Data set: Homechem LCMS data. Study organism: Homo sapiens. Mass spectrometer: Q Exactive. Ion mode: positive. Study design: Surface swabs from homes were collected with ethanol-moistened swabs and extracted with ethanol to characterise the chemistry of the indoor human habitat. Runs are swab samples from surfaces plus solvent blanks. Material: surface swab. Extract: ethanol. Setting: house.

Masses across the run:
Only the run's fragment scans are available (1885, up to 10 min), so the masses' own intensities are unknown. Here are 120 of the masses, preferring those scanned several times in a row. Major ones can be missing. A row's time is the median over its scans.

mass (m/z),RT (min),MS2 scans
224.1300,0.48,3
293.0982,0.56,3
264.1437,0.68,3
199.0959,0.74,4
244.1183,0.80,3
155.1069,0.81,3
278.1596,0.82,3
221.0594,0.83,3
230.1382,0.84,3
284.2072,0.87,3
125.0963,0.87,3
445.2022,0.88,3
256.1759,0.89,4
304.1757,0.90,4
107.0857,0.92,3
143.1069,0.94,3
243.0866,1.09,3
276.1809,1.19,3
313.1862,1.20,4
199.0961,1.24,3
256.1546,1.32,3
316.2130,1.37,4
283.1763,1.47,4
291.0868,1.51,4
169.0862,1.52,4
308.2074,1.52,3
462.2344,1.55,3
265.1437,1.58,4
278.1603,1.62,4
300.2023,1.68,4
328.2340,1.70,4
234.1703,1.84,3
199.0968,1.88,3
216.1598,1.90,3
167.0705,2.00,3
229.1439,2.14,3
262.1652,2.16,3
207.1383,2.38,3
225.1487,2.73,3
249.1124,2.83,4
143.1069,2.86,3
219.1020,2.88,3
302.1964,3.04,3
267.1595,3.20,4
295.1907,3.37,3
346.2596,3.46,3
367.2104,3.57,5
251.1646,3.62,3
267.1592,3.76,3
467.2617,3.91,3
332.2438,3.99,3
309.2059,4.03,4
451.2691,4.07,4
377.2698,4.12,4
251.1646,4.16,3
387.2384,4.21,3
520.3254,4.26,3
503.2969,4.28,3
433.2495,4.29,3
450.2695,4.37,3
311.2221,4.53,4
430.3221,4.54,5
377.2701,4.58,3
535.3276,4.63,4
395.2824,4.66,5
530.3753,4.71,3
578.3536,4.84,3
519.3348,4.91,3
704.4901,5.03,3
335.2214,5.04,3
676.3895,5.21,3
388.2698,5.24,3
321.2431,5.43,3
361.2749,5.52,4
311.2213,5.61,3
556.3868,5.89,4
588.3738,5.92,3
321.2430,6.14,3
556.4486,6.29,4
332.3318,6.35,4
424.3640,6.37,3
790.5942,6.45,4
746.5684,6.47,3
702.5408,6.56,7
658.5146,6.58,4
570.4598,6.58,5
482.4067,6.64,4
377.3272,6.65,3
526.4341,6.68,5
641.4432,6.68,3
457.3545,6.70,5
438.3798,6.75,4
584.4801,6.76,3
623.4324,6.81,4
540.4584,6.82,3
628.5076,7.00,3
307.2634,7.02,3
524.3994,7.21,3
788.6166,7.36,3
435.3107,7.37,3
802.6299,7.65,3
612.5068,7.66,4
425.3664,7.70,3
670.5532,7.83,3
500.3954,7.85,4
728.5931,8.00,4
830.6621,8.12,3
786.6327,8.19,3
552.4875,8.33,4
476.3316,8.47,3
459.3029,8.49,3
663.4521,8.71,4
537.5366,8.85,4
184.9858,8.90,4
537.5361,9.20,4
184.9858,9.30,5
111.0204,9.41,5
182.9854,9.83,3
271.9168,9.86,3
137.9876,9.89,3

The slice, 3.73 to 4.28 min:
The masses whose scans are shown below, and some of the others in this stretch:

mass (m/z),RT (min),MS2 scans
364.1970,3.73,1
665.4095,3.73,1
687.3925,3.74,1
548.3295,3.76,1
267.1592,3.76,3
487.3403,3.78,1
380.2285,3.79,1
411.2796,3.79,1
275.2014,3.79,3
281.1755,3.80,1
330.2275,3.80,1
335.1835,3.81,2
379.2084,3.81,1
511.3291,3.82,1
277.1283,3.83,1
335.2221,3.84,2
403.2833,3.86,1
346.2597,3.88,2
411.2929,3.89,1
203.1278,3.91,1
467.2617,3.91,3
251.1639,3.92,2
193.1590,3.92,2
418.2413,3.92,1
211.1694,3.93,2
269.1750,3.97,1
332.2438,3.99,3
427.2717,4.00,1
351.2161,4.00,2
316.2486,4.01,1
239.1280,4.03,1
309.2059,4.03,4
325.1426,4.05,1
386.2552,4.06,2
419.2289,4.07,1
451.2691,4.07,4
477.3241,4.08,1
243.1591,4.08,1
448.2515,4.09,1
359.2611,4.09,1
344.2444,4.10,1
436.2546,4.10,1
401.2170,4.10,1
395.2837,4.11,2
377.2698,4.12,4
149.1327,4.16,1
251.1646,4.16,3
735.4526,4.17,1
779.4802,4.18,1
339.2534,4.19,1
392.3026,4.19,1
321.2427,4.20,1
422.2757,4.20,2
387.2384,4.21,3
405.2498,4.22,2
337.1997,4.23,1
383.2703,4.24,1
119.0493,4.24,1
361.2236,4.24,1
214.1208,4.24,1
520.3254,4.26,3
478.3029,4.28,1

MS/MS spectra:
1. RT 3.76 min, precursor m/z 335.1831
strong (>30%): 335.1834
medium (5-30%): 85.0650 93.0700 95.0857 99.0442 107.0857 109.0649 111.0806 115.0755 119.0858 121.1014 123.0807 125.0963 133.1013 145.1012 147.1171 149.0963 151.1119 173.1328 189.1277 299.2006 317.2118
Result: Likely formula C17H28O5 ([M+Na]+, ion C17H28NaO5+). Confidence 0.80.
Peaks: m/z 85.0650 C5H9O+; m/z 93.0700 C7H9+; m/z 95.0857 C7H11+; m/z 99.0442 C5H7O2+; m/z 107.0857 C8H11+; m/z 109.0649 C7H9O+; m/z 111.0806 C7H11O+; m/z 115.0755 C6H11O2+; m/z 119.0858 C9H11+; m/z 121.1014 C9H13+; m/z 123.0807 C8H11O+; m/z 125.0963 C8H13O+; m/z 133.1013 C10H13+; m/z 145.1012 C11H13+; m/z 147.1171 C11H15+; m/z 149.0963 C10H13O+; m/z 151.1119 C10H15O+; m/z 173.1328 C13H17+; m/z 189.1277 C13H17O+; m/z 335.1834 precursor

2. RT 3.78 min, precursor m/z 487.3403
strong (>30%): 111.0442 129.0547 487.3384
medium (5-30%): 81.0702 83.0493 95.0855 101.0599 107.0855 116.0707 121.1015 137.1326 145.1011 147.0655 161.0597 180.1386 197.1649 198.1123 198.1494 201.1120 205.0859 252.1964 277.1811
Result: Low-mass fragments fit 147.0655 C6H11O4+, 145.1011 C11H13+, 137.1326 C10H17+, 129.0547 C6H9O3+, 121.1015 C9H13+, 116.0707 C5H10NO2+, 111.0442 C6H7O2+, 107.0855 C8H11+, 101.0599 C5H9O2+, 95.0855 C7H11+, 83.0493 C5H7O+, 81.0702 C6H9+. Ranked ion formulas (unconfirmed): C25H47N2O7+, score 0.09.

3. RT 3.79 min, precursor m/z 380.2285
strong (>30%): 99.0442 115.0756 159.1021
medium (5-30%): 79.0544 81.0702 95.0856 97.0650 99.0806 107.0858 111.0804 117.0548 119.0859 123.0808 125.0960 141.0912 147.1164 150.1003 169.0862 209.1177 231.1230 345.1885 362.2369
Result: Likely formula C17H30O8 ([M+NH4]+, ion C17H34NO8+). Confidence 0.80.
Peaks: m/z 79.0544 C6H7+; m/z 81.0702 C6H9+; m/z 95.0856 C7H11+; m/z 97.0650 C6H9O+; m/z 99.0442 C5H7O2+; m/z 99.0806 C6H11O+; m/z 107.0858 C8H11+; m/z 111.0804 C7H11O+; m/z 115.0756 C6H11O2+; m/z 117.0548 C5H9O3+; m/z 119.0859 C9H11+; m/z 123.0808 C8H11O+; m/z 125.0960 C8H13O+; m/z 141.0912 C8H13O2+; m/z 147.1164 C11H15+; m/z 159.1021 C8H15O3+; m/z 169.0862 C9H13O3+; m/z 209.1177 C12H17O3+; m/z 231.1230 C11H19O5+

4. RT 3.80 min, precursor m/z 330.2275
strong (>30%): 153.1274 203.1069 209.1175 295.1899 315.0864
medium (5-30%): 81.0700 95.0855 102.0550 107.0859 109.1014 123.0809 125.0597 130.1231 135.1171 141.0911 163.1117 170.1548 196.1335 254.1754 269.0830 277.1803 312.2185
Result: Elutes with scan 1, and together they fit one molecule, C17H28O5, as [M+Na]+ there and [M+NH4]+ here. The ion is then C17H32NO5+.
Peaks: m/z 81.0700 C6H9+; m/z 95.0855 C7H11+; m/z 107.0859 C8H11+; m/z 109.1014 C8H13+; m/z 123.0809 C8H11O+; m/z 125.0597 C7H9O2+; m/z 135.1171 C10H15+; m/z 141.0911 C8H13O2+; m/z 153.1274 C10H17O+; m/z 163.1117 C11H15O+; m/z 170.1548 C10H20NO+; m/z 196.1335 C11H18NO2+; m/z 254.1754 C14H24NO3+ (loss of C3H8O2); m/z 277.1803 C17H25O3+ (loss of 2 H2O + NH3); m/z 295.1899 C17H27O4+ (loss of H2O + NH3); m/z 312.2185 C17H30NO4+ (loss of H2O)

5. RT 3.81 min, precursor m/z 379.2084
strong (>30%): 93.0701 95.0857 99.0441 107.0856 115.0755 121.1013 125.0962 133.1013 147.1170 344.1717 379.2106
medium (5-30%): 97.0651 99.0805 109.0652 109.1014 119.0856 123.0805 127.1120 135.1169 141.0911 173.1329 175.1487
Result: Best ion formula, uncertain: C19H32NaO6+. This ion alone may not settle the call. Confidence 0.56.
Peaks: m/z 93.0701 C7H9+; m/z 95.0857 C7H11+; m/z 97.0651 C6H9O+; m/z 99.0441 C5H7O2+; m/z 99.0805 C6H11O+; m/z 107.0856 C8H11+; m/z 109.0652 C7H9O+; m/z 109.1014 C8H13+; m/z 115.0755 C6H11O2+; m/z 119.0856 C9H11+; m/z 121.1013 C9H13+; m/z 123.0805 C8H11O+; m/z 125.0962 C8H13O+; m/z 127.1120 C8H15O+; m/z 133.1013 C10H13+; m/z 135.1169 C10H15+; m/z 141.0911 C8H13O2+; m/z 147.1170 C11H15+; m/z 173.1329 C13H17+; m/z 175.1487 C13H19+; m/z 379.2106 precursor

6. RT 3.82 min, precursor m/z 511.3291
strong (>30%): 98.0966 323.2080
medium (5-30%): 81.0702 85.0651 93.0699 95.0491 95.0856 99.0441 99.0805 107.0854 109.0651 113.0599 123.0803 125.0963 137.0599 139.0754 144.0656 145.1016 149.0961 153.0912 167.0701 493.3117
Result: Low-mass fragments fit 149.0961 C10H13O+, 145.1016 C11H13+, 144.0656 C6H10NO3+, 125.0963 C8H13O+, 123.0803 C8H11O+, 113.0599 C6H9O2+, 109.0651 C7H9O+, 107.0854 C8H11+, 99.0805 C6H11O+, 99.0441 C5H7O2+, 98.0966 C6H12N+, 95.0856 C7H11+, 95.0491 C6H7O+, 93.0699 C7H9+, 85.0651 C5H9O+, 81.0702 C6H9+. Ranked ion formulas (unconfirmed): C29H43N4O4+, score 0.15.

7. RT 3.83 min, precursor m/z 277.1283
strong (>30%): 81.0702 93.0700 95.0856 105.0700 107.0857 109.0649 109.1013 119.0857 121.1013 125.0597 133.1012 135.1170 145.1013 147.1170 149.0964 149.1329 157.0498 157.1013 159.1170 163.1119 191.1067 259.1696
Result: [M+H]+ of C12H20O7, probably Triethyl citrate, CCOC(=O)CC(O)(CC(=O)OCC)C(=O)OCC. This scan alone may not settle the call. Confidence 0.73.
Peaks: m/z 81.0702 C6H9+; m/z 93.0700 C7H9+; m/z 95.0856 C7H11+; m/z 105.0700 C8H9+; m/z 107.0857 C8H11+; m/z 109.0649 C7H9O+; m/z 109.1013 C8H13+; m/z 119.0857 C9H11+; m/z 121.1013 C9H13+; m/z 125.0597 C7H9O2+; m/z 133.1012 C10H13+; m/z 135.1170 C10H15+; m/z 145.1013 C11H13+; m/z 147.1170 C11H15+; m/z 149.0964 C10H13O+; m/z 157.0498 C7H9O4+; m/z 163.1119 C11H15O+
Structure candidates for C12H20O7 [M+H]+, most likely first: Triethyl citrate, CCOC(=O)CC(O)(CC(=O)OCC)C(=O)OCC: 0.73; diethyl 3-hydroxy-3-(2-methoxyacetyl)pentanedioate, CCOC(=O)CC(O)(CC(=O)OCC)C(=O)COC: 0.03; other: 0.24

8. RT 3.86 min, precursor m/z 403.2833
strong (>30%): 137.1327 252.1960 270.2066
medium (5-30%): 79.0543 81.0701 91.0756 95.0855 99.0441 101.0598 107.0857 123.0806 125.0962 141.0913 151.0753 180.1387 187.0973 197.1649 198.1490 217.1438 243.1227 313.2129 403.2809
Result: Low-mass fragments fit 141.0913 C8H13O2+, 137.1327 C10H17+, 125.0962 C8H13O+, 123.0806 C8H11O+, 107.0857 C8H11+, 101.0598 C5H9O2+, 99.0441 C5H7O2+, 95.0855 C7H11+, 91.0756 C4H11O2+, 81.0701 C6H9+, 79.0543 C6H7+.

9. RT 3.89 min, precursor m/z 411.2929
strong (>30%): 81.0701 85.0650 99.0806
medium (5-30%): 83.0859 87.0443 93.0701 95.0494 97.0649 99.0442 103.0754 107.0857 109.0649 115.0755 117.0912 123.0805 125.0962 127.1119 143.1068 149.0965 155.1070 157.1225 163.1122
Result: Ranked ion formulas (unconfirmed): C24H43O3S+, score 0.51. Under C24H43O3S+: assigned product ions: 163.1122 C11H15O+, 157.1225 C9H17O2+, 155.1070 C9H15O2+, 149.0965 C10H13O+, 143.1068 C8H15O2+, 127.1119 C8H15O+, 125.0962 C8H13O+, 123.0805 C8H11O+, 117.0912 C6H13O2+, 115.0755 C6H11O2+, 109.0649 C7H9O+, 107.0857 C8H11+, 103.0754 C5H11O2+, 99.0806 C6H11O+, 99.0442 C5H7O2+, 97.0649 C6H9O+, 95.0494 C6H7O+, 93.0701 C7H9+, 87.0443 C4H7O2+, 85.0650 C5H9O+, 83.0859 C6H11+, 81.0701 C6H9+.

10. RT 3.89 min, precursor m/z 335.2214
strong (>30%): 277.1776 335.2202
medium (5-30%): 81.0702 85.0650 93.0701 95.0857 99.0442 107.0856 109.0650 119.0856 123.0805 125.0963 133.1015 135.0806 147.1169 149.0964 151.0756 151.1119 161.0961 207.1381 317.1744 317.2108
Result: Best ion formula, uncertain: C20H31O4+. This scan alone may not settle the call. Confidence 0.89.
Peaks: m/z 81.0702 C6H9+; m/z 85.0650 C5H9O+; m/z 93.0701 C7H9+; m/z 95.0857 C7H11+; m/z 99.0442 C5H7O2+; m/z 107.0856 C8H11+; m/z 109.0650 C7H9O+; m/z 119.0856 C9H11+; m/z 123.0805 C8H11O+; m/z 125.0963 C8H13O+; m/z 133.1015 C10H13+; m/z 135.0806 C9H11O+; m/z 147.1169 C11H15+; m/z 149.0964 C10H13O+; m/z 151.0756 C9H11O2+; m/z 151.1119 C10H15O+; m/z 161.0961 C11H13O+; m/z 207.1381 C13H19O2+; m/z 317.2108 C20H29O3+ (loss of H2O); m/z 335.2202 precursor

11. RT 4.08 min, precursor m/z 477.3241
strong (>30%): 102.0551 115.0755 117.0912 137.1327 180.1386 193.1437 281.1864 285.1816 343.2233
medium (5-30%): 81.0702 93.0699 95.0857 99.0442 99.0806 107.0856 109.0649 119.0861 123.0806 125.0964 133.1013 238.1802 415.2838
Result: Low-mass fragments fit 137.1327 C10H17+, 133.1013 C10H13+, 125.0964 C8H13O+, 123.0806 C8H11O+, 119.0861 C9H11+, 117.0912 C6H13O2+, 115.0755 C6H11O2+, 109.0649 C7H9O+, 107.0856 C8H11+, 102.0551 C4H8NO2+, 99.0806 C6H11O+, 99.0442 C5H7O2+, 95.0857 C7H11+, 93.0699 C7H9+, 81.0702 C6H9+.

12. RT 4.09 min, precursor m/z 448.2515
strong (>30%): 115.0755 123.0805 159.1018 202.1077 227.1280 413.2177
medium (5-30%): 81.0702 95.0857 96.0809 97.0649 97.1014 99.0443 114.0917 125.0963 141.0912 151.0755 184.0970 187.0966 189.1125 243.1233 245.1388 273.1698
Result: Low-mass fragments fit 159.1018 C8H15O3+, 141.0912 C8H13O2+, 125.0963 C8H13O+, 123.0805 C8H11O+, 115.0755 C6H11O2+, 114.0917 C6H12NO+, 99.0443 C5H7O2+, 97.1014 C7H13+, 97.0649 C6H9O+, 96.0809 C6H10N+, 95.0857 C7H11+, 81.0702 C6H9+.

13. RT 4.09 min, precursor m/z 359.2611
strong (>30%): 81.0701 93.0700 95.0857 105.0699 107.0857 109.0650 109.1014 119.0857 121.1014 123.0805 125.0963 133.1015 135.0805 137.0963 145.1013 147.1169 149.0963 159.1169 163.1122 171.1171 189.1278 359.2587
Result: Low-mass fragments fit 159.1169 C12H15+, 149.0963 C10H13O+, 147.1169 C11H15+, 145.1013 C11H13+, 137.0963 C9H13O+, 135.0805 C9H11O+, 133.1015 C10H13+, 125.0963 C8H13O+, 123.0805 C8H11O+, 121.1014 C9H13+, 119.0857 C9H11+, 109.1014 C8H13+, 109.0650 C7H9O+, 107.0857 C8H11+, 105.0699 C8H9+, 95.0857 C7H11+, 93.0700 C7H9+, 81.0701 C6H9+. Ranked ion formulas (unconfirmed): C20H39O3S+, score 0.38.

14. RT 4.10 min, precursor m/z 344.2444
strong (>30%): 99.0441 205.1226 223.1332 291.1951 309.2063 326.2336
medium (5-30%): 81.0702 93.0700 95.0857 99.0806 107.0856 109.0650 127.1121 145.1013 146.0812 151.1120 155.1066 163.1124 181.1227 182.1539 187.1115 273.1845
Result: Best ion formula, uncertain: C18H34NO5+. Confidence 0.56.
Peaks: m/z 81.0702 C6H9+; m/z 93.0700 C7H9+; m/z 95.0857 C7H11+; m/z 99.0441 C5H7O2+; m/z 99.0806 C6H11O+; m/z 107.0856 C8H11+; m/z 109.0650 C7H9O+; m/z 127.1121 C8H15O+; m/z 145.1013 C11H13+; m/z 151.1120 C10H15O+; m/z 155.1066 C9H15O2+; m/z 163.1124 C11H15O+; m/z 181.1227 C11H17O2+; m/z 182.1539 C11H20NO+; m/z 187.1115 C13H15O+; m/z 273.1845 C18H25O2+; m/z 291.1951 C18H27O3+ (loss of 2 H2O + NH3); m/z 309.2063 C18H29O4+ (loss of H2O + NH3); m/z 326.2336 C18H32NO4+ (loss of H2O)

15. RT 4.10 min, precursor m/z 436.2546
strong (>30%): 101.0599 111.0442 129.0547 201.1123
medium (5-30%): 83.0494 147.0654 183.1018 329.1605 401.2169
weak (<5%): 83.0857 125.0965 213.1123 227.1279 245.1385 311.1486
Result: [M+NH4]+ of C20H34O9, probably (AA-BD)2 linear, O=C(O)CCCCC(=O)OCCCCOC(=O)CCCCC(=O)OCCCCO. Confidence 0.82. Class: Hydroxy acids and derivatives.
Peaks: m/z 83.0494 C5H7O+; m/z 101.0599 C5H9O2+ (piece *CCCCC(=O)O); m/z 111.0442 C6H7O2+; m/z 129.0547 C6H9O3+; m/z 147.0654 C6H11O4+ (piece *OC(=O)CCCCC(=O)O); m/z 183.1018 C10H15O3+; m/z 201.1123 C10H17O4+; m/z 401.2169 C20H33O8+ (loss of H2O + NH3)
Structure candidates for C20H34O9 [M+NH4]+, most likely first: (AA-BD)2 linear, O=C(O)CCCCC(=O)OCCCCOC(=O)CCCCC(=O)OCCCCO: 0.82; other: 0.18

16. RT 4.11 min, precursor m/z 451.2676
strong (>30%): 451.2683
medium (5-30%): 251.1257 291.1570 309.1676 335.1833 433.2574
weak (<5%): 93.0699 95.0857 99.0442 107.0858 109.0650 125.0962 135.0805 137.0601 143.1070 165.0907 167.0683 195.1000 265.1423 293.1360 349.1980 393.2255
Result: Best ion formula, uncertain: C23H40NaO7+. This spectrum alone may not be enough to confirm it. Confidence 0.63.
Peaks: m/z 93.0699 C7H9+; m/z 95.0857 C7H11+; m/z 99.0442 C5H7O2+; m/z 107.0858 C8H11+; m/z 109.0650 C7H9O+; m/z 125.0962 C8H13O+; m/z 135.0805 C9H11O+; m/z 137.0601 C8H9O2+; m/z 143.1070 C8H15O2+; m/z 165.0907 C10H13O2+; m/z 167.0683 C7H12NaO3+; m/z 195.1000 C9H16NaO3+; m/z 251.1257 C12H20NaO4+; m/z 265.1423 C13H22NaO4+; m/z 291.1570 C15H24NaO4+; m/z 293.1360 C14H22NaO5+; m/z 309.1676 C15H26NaO5+; m/z 335.1833 C17H28NaO5+; m/z 349.1980 C18H30NaO5+; m/z 393.2255 C20H34NaO6+ (loss of C3H6O); m/z 433.2574 C23H38NaO6+ (loss of H2O); m/z 451.2683 precursor

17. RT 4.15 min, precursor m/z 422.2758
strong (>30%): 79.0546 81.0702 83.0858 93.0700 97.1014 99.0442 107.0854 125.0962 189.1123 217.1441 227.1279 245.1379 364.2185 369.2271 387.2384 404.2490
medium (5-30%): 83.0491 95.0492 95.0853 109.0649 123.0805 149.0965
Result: Likely formula C20H36O8 ([M+NH4]+, ion C20H40NO8+). This scan alone may not settle the call. Confidence 0.75.
Peaks: m/z 79.0546 C6H7+; m/z 81.0702 C6H9+; m/z 83.0491 C5H7O+; m/z 83.0858 C6H11+; m/z 93.0700 C7H9+; m/z 95.0492 C6H7O+; m/z 95.0853 C7H11+; m/z 97.1014 C7H13+; m/z 99.0442 C5H7O2+; m/z 107.0854 C8H11+; m/z 109.0649 C7H9O+; m/z 123.0805 C8H11O+; m/z 125.0962 C8H13O+; m/z 149.0965 C10H13O+; m/z 189.1123 C9H17O4+; m/z 217.1441 C11H21O4+; m/z 227.1279 C12H19O4+; m/z 245.1379 C12H21O5+; m/z 369.2271 C20H33O6+ (loss of 2 H2O + NH3); m/z 387.2384 C20H35O7+ (loss of H2O + NH3)

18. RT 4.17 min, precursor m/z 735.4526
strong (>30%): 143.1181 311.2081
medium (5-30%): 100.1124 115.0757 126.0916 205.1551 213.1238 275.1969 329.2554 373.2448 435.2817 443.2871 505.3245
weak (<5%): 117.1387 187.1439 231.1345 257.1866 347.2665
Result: Low-mass fragments fit 143.1181 C7H15N2O+, 126.0916 C7H12NO+, 115.0757 C6H11O2+, 100.1124 C6H14N+.

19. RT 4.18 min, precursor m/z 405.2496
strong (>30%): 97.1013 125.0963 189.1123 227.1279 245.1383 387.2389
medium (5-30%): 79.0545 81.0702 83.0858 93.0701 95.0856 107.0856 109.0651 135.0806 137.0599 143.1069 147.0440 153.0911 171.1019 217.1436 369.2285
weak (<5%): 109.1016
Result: Best ion formula, uncertain: C20H37O8+.
Peaks: m/z 79.0545 C6H7+; m/z 81.0702 C6H9+; m/z 83.0858 C6H11+; m/z 93.0701 C7H9+; m/z 95.0856 C7H11+; m/z 97.1013 C7H13+; m/z 107.0856 C8H11+; m/z 109.0651 C7H9O+; m/z 109.1016 C8H13+; m/z 125.0963 C8H13O+; m/z 135.0806 C9H11O+; m/z 137.0599 C8H9O2+; m/z 143.1069 C8H15O2+; m/z 147.0440 C9H7O2+; m/z 153.0911 C9H13O2+; m/z 171.1019 C9H15O3+; m/z 189.1123 C9H17O4+; m/z 217.1436 C11H21O4+; m/z 227.1279 C12H19O4+; m/z 245.1383 C12H21O5+; m/z 369.2285 C20H33O6+ (loss of 2 H2O); m/z 387.2389 C20H35O7+ (loss of H2O)

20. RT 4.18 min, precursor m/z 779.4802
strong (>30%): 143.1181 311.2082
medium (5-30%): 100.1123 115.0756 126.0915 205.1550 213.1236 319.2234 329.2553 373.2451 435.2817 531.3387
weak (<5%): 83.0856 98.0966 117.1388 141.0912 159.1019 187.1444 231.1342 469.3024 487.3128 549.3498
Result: Low-mass fragments fit 143.1181 C7H15N2O+, 126.0915 C7H12NO+, 115.0756 C6H11O2+, 100.1123 C6H14N+.

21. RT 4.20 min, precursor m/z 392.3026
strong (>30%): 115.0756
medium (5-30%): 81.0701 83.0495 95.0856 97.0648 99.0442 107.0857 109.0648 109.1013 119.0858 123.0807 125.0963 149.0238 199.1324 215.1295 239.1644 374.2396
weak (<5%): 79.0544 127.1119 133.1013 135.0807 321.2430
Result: Low-mass fragments fit 125.0963 C8H13O+, 123.0807 C8H11O+, 119.0858 C9H11+, 115.0756 C6H11O2+, 109.1013 C8H13+, 109.0648 C7H9O+, 107.0857 C8H11+, 99.0442 C5H7O2+, 97.0648 C6H9O+, 95.0856 C7H11+, 83.0495 C5H7O+, 81.0701 C6H9+. Ranked ion formulas (unconfirmed): C20H42NO6+, score 0.10.

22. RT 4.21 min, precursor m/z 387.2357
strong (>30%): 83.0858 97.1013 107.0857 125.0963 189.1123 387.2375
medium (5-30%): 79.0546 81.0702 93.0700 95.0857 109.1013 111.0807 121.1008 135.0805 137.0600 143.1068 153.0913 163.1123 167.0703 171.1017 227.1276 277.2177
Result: Comes out with scan 17, and together they fit one molecule, C20H36O8, as [M+NH4]+ there and [M+H-H2O]+ here. Going by this scan only: Low-mass fragments fit 171.1017 C9H15O3+, 163.1123 C11H15O+, 143.1068 C8H15O2+, 137.0600 C8H9O2+, 135.0805 C9H11O+, 125.0963 C8H13O+, 121.1008 C9H13+, 111.0807 C7H11O+, 109.1013 C8H13+, 107.0857 C8H11+, 97.1013 C7H13+, 95.0857 C7H11+, 93.0700 C7H9+, 83.0858 C6H11+, 81.0702 C6H9+, 79.0546 C6H7+. Ranked ion formulas (unconfirmed): C18H36NaO7+, score 0.17.

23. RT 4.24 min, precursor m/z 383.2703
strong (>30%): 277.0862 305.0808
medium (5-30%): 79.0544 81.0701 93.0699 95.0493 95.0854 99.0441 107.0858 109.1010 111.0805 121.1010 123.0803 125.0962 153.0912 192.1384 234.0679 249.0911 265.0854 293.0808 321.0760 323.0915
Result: Best ion formula, uncertain: C24H35N2O2+. This scan alone may not settle the call. Confidence 0.82.
Peaks: m/z 79.0544 C6H7+; m/z 81.0701 C6H9+; m/z 93.0699 C7H9+; m/z 95.0493 C6H7O+; m/z 95.0854 C7H11+; m/z 99.0441 C5H7O2+; m/z 107.0858 C8H11+; m/z 109.1010 C8H13+; m/z 111.0805 C7H11O+; m/z 121.1010 C9H13+; m/z 123.0803 C8H11O+; m/z 125.0962 C8H13O+; m/z 153.0912 C9H13O2+; m/z 192.1384 C12H18NO+

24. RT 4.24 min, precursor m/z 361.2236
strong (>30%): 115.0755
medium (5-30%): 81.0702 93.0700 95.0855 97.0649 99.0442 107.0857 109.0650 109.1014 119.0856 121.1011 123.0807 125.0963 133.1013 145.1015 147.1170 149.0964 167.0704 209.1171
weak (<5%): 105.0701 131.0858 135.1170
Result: Low-mass fragments fit 149.0964 C10H13O+, 147.1170 C11H15+, 145.1015 C11H13+, 133.1013 C10H13+, 125.0963 C8H13O+, 123.0807 C8H11O+, 121.1011 C9H13+, 119.0856 C9H11+, 115.0755 C6H11O2+, 109.1014 C8H13+, 109.0650 C7H9O+, 107.0857 C8H11+, 99.0442 C5H7O2+, 97.0649 C6H9O+, 95.0855 C7H11+, 93.0700 C7H9+, 81.0702 C6H9+. Ranked ion formulas (unconfirmed): C18H33O7+, score 0.22.

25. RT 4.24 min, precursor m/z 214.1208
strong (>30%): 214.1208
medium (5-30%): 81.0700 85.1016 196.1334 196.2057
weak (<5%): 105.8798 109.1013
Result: Best ion formula, uncertain: C12H17NNaO+. This ion alone may not settle the call.

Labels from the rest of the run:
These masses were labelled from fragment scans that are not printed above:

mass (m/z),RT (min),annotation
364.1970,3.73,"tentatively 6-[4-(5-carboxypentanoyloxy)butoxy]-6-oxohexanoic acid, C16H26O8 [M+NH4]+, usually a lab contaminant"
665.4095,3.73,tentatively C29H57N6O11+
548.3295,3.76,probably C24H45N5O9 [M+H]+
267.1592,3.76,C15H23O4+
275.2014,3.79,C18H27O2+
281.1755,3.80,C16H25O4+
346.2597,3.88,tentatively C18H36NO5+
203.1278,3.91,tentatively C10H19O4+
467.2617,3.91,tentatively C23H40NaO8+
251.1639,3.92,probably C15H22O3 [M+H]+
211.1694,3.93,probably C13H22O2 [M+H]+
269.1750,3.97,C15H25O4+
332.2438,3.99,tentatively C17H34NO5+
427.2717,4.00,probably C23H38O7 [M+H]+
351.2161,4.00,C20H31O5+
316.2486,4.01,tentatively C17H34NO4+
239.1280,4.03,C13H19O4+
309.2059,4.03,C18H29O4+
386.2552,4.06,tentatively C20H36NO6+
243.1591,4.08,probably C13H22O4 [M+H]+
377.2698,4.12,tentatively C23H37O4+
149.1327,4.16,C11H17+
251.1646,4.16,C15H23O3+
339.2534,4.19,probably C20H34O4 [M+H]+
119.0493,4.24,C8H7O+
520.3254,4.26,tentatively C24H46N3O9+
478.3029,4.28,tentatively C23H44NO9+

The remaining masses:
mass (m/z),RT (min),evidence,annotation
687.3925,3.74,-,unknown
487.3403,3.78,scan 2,unknown
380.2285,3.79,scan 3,probably C17H30O8 [M+NH4]+
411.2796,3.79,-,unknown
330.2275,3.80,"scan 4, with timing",probably [M+NH4]+ of the molecule that gives 335.1835 (C17H28O5)
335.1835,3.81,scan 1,probably C17H28O5 [M+Na]+
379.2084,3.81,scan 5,tentatively C19H32NaO6+
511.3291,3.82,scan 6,unknown
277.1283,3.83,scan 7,"likely Triethyl citrate, C12H20O7 [M+H]+, usually a lab contaminant"
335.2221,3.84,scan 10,tentatively C20H31O4+
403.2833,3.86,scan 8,unknown
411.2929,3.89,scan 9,unknown
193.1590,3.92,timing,probably [M+H-H2O]+ of the molecule that gives 211.1694 (C13H22O2)
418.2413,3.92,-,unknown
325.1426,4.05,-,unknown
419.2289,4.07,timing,"probably [M+H]+ of the molecule that gives 436.2546 (likely (AA-BD)2 linear), usually a lab contaminant"
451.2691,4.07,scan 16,tentatively C23H40NaO7+
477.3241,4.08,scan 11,unknown
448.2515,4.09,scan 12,unknown
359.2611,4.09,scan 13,unknown
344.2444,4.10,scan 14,tentatively C18H34NO5+
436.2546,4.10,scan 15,"likely (AA-BD)2 linear, C20H34O9 [M+NH4]+, usually a lab contaminant"
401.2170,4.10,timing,"probably [M+H-H2O]+ of the molecule that gives 436.2546 (likely (AA-BD)2 linear), usually a lab contaminant"
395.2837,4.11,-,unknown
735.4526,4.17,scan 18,unknown
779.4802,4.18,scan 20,unknown
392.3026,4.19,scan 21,unknown
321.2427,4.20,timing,probably [M+H-H2O]+ of the molecule that gives 339.2534 (C20H34O4)
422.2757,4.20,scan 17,probably C20H36O8 [M+NH4]+
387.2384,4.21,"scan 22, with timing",probably [M+H-H2O]+ of the molecule that gives 422.2757 (C20H36O8)
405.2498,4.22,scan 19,tentatively C20H37O8+
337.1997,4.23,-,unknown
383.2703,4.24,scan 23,tentatively C24H35N2O2+
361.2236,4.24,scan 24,unknown
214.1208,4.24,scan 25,tentatively C12H17NNaO+

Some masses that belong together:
- At 3.81 min, 2 masses probably come from one molecule, C17H28O5: 335.1835 [M+Na]+ and 330.2275 [M+NH4]+.
- At 3.93 min, 2 masses probably come from one molecule, C13H22O2: 211.1694 [M+H]+ and 193.1590 [M+H-H2O]+.
- At 4.10 min, 3 masses probably come from one molecule, likely (AA-BD)2 linear (C20H34O9), usually a lab contaminant: 436.2546 [M+NH4]+, 419.2289 [M+H]+ and 401.2170 [M+H-H2O]+.
- At 4.19 min, 2 masses probably come from one molecule, C20H34O4: 339.2534 [M+H]+ and 321.2427 [M+H-H2O]+.
- At 4.20 min, 2 masses probably come from one molecule, C20H36O8: 422.2757 [M+NH4]+ and 387.2384 [M+H-H2O]+.